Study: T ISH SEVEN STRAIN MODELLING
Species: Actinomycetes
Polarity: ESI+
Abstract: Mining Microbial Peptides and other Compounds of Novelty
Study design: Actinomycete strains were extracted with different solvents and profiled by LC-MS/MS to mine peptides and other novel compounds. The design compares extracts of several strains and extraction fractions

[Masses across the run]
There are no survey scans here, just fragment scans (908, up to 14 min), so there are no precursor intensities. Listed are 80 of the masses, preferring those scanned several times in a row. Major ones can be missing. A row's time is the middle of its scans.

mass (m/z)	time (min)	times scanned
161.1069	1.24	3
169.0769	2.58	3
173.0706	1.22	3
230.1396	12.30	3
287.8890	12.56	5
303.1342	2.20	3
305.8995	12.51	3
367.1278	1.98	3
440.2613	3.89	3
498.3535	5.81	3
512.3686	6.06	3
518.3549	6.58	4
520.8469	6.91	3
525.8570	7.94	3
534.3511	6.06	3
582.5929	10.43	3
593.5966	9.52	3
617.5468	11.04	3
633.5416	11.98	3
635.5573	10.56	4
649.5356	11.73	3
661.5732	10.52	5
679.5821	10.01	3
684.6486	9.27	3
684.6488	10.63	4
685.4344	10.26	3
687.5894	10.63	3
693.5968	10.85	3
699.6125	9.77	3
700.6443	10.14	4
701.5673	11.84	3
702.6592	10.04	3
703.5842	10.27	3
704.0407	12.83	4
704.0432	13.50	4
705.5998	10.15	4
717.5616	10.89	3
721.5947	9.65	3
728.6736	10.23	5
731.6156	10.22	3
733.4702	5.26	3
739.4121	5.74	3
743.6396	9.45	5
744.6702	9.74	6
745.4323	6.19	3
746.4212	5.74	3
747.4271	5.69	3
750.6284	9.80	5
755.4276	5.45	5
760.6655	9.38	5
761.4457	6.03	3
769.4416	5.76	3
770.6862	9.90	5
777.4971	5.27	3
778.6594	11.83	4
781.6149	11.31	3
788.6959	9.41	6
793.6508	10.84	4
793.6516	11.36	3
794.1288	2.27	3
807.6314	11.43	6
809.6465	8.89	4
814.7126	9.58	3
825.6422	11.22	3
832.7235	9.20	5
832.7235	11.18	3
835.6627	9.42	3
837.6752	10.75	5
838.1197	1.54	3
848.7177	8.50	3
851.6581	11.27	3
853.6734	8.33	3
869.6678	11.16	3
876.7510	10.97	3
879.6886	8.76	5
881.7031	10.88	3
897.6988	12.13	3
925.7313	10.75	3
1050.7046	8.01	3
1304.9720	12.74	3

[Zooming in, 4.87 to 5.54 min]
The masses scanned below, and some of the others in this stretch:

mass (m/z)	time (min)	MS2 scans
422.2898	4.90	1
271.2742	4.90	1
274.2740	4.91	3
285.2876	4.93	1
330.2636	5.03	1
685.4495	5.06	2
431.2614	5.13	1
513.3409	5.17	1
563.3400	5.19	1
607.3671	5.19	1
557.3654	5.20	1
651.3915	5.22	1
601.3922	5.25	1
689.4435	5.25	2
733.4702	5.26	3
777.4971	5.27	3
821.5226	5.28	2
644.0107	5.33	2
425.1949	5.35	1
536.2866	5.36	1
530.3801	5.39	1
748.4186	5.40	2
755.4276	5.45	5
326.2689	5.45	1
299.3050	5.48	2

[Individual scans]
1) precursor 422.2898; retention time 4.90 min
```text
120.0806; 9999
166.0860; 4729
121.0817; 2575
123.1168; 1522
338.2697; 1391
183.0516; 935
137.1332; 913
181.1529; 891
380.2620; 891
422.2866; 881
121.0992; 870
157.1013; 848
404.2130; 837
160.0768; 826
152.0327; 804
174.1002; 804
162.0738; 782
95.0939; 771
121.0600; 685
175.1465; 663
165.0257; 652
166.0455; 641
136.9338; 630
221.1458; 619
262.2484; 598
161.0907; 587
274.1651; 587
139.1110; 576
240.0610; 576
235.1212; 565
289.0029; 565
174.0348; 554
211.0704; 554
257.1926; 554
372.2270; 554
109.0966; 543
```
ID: Tentative composition C24H40NO5+. Estimated probability 0.84.
Annotated peaks:
120.0806: C8H10N+
123.1168: C9H15+
137.1332: C10H17+
139.1110: C9H15O+
152.0327: C7H6NO3+
157.1013: C12H13+
166.0860: C9H12NO2+
175.1465: C13H19+
274.1651: C13H24NO5+
338.2697: C20H36NO3+ (C4H4O2 lost)
422.2866: precursor

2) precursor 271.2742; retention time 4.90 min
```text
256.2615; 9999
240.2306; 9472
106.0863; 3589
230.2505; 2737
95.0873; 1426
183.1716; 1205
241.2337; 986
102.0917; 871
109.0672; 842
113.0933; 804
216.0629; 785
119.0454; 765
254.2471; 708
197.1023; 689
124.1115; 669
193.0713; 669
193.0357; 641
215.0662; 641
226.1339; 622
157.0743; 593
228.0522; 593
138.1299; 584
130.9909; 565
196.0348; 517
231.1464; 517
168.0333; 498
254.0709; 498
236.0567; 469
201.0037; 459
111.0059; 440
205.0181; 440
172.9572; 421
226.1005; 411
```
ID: Neutral losses: CH5N to 240.2306.

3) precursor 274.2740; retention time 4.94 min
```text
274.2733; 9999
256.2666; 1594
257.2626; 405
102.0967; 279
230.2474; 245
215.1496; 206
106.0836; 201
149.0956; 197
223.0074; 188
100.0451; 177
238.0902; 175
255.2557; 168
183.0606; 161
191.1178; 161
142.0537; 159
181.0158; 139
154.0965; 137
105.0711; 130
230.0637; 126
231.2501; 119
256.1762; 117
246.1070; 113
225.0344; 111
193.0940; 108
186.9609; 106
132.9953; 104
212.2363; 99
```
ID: Likely formula C16H35NO2 ([M+H]+, ion C16H36NO2+).

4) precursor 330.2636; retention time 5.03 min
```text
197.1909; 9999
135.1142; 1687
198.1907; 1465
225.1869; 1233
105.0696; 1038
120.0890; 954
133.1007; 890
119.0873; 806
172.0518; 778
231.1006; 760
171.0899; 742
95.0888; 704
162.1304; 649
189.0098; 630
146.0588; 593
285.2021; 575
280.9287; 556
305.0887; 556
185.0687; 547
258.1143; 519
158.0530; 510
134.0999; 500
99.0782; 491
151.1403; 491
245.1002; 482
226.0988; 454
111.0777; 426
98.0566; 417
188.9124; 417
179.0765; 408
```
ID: The ion is C18H36NO4+. Estimated probability 0.97.
Annotated peaks:
105.0696: C8H9+
133.1007: C10H13+
197.1909: C13H25O+

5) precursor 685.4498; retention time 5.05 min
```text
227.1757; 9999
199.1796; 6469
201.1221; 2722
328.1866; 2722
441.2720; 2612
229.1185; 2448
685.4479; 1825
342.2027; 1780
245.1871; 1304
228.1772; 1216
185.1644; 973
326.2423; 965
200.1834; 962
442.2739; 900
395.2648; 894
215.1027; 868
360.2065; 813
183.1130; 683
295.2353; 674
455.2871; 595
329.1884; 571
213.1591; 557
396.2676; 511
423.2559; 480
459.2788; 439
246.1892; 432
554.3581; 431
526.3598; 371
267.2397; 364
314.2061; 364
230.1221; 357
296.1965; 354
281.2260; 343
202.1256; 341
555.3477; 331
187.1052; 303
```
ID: Likely formula C33H60N6O9 ([M+H]+, ion C33H61N6O9+). Estimated probability 0.98.
Annotated peaks:
183.1130: C9H15N2O2+
185.1644: C10H21N2O+
199.1796: C11H23N2O+
201.1221: C9H17N2O3+
213.1591: C11H21N2O2+
227.1757: C12H23N2O2+
245.1871: C12H25N2O3+
326.2423: C17H32N3O3+
328.1866: C15H26N3O5+
396.2676: C17H38N3O7+
441.2720: C21H37N4O6+
455.2871: C22H39N4O6+
685.4479: precursor

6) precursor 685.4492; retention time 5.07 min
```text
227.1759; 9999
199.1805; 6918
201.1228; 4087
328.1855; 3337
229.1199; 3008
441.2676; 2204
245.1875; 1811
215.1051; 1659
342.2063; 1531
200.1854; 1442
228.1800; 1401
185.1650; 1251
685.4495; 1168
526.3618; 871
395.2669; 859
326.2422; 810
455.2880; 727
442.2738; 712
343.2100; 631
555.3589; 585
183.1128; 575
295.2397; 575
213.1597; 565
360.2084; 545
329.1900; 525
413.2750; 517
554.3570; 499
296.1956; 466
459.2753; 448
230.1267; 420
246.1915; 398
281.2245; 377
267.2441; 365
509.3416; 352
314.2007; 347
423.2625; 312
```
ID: Likely formula C33H60N6O9 ([M+H]+, ion C33H61N6O9+). Estimated probability 0.98. Class: Carboxylic acids and derivatives.
Annotated peaks:
183.1128: C9H15N2O2+
185.1650: C10H21N2O+
199.1805: C11H23N2O+
201.1228: C9H17N2O3+
213.1597: C11H21N2O2+
227.1759: C12H23N2O2+
296.1956: C15H26N3O3+
326.2422: C17H32N3O3+
328.1855: C15H26N3O5+
342.2063: C21H28NO3+
395.2669: C20H35N4O4+
455.2880: C22H39N4O6+
459.2753: C16H39N6O9+
555.3589: C29H51N2O8+
685.4495: precursor

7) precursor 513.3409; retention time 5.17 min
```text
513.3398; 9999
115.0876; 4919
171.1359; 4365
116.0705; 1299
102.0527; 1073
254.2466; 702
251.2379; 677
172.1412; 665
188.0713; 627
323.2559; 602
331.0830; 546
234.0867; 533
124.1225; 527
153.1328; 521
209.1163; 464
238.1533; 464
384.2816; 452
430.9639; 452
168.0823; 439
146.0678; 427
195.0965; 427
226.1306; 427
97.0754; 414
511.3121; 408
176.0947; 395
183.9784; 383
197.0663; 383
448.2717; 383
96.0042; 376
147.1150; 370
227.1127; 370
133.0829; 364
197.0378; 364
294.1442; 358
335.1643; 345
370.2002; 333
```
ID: By mass alone: 116.0705 C5H10NO2+, 115.0876 C5H11N2O+.

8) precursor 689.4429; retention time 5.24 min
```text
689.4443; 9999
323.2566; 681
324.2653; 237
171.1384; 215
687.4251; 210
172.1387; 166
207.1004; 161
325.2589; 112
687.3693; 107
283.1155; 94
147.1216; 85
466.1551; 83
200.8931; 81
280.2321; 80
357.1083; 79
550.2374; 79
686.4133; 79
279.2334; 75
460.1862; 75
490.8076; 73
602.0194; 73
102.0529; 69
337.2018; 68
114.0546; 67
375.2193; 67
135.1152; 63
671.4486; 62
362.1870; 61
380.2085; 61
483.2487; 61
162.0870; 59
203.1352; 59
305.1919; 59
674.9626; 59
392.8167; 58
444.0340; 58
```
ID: By mass alone: 171.1384 C10H19O2+, 114.0546 C5H8NO2+.

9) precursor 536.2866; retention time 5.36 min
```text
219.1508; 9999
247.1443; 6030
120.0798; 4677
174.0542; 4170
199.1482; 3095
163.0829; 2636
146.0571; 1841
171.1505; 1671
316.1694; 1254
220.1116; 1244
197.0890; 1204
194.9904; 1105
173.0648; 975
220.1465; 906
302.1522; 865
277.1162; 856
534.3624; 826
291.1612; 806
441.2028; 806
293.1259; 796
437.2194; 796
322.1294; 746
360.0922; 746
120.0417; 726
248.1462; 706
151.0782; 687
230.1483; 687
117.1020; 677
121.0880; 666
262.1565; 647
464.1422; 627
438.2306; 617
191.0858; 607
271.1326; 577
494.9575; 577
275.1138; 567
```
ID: By mass alone: 117.1020 C5H13N2O+.

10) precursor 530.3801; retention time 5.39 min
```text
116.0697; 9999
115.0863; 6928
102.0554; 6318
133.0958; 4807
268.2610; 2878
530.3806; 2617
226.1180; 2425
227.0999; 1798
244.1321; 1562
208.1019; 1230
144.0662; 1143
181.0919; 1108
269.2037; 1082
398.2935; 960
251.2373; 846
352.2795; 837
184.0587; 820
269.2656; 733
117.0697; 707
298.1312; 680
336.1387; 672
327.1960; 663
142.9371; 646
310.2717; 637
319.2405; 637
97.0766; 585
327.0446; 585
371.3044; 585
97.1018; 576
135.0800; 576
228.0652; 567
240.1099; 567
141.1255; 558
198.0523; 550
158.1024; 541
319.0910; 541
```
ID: By mass alone: 133.0958 C5H13N2O2+, 117.0697 C9H9+, 116.0697 C5H10NO2+, 115.0863 C5H11N2O+, 102.0554 C4H8NO2+, 97.1018 C7H13+, 97.0766 C5H9N2+.

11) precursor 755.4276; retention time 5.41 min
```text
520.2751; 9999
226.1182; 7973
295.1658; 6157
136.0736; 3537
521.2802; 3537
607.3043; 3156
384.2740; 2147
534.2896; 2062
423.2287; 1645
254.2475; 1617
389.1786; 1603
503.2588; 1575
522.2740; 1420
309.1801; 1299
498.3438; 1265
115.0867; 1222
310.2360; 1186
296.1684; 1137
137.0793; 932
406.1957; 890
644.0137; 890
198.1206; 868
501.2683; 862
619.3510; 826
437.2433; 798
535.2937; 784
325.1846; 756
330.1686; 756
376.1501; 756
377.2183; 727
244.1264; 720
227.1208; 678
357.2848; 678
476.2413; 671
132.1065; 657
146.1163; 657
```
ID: By mass alone: 115.0867 C5H11N2O+.

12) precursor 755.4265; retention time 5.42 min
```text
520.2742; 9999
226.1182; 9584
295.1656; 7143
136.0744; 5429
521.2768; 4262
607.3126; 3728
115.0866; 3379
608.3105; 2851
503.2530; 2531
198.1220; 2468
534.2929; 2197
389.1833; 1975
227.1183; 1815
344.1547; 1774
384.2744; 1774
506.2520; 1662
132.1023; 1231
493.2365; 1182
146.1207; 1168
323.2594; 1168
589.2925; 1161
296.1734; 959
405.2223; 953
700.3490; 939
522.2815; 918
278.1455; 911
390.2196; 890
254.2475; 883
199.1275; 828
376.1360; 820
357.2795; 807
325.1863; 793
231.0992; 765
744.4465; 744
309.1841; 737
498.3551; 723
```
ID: By mass alone: 132.1023 C6H14NO2+, 115.0866 C5H11N2O+.

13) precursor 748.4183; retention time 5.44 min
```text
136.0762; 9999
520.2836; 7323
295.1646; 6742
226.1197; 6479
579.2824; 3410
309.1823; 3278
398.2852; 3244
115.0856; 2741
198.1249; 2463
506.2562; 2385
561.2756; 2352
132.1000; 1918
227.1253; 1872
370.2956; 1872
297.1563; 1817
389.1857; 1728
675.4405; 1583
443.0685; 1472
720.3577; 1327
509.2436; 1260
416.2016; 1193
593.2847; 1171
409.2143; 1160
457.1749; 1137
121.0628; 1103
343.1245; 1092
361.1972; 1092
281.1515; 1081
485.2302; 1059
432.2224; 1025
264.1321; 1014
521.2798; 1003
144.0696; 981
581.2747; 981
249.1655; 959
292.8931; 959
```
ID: By mass alone: 136.0762 C8H10NO+, 115.0856 C5H11N2O+.

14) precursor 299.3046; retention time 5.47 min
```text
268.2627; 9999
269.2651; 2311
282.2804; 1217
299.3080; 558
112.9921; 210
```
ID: Neutral losses: CH5N to 268.2627. Formula candidates: C18H39N2O+, score 0.76. If right, neutral C18H38N2O, [M+H]+. If C18H39N2O+: peaks explained: 282.2804 C18H36NO+, 268.2627 C17H34NO+.

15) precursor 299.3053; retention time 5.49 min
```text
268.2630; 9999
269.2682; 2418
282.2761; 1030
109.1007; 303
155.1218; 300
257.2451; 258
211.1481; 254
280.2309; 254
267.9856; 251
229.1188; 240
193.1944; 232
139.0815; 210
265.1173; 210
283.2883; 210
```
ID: Neutral losses: CH5N to 268.2630. Formula candidates: C18H39N2O+, score 0.80. If right, neutral C18H38N2O, [M+H]+. If C18H39N2O+: fragments: 282.2761 C18H36NO+, 268.2630 C17H34NO+.

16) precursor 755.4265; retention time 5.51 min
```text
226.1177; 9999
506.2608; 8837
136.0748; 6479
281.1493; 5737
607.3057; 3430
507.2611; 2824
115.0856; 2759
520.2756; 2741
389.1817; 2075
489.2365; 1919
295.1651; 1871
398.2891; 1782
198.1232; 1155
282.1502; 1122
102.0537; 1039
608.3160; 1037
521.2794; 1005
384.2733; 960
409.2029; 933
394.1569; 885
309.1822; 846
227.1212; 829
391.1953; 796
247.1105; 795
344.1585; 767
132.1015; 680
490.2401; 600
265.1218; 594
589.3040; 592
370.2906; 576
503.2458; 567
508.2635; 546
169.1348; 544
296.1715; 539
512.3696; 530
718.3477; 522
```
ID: By mass alone: 115.0856 C5H11N2O+, 102.0537 C4H8NO2+.

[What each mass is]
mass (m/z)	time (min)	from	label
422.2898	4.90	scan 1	tentatively C24H40NO5+
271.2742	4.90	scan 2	unknown
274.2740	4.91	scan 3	probably C16H35NO2 [M+H]+
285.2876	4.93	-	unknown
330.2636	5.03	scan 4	C18H36NO4+
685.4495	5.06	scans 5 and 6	probably C33H60N6O9 [M+H]+
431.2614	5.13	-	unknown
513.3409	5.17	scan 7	unknown
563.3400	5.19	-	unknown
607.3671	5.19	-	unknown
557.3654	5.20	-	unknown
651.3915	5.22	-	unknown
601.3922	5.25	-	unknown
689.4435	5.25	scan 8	unknown
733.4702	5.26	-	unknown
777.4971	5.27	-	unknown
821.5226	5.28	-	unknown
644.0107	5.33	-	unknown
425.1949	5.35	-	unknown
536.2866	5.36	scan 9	unknown
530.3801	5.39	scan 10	unknown
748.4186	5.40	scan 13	unknown
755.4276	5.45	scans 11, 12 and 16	unknown
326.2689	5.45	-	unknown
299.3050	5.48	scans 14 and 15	unknown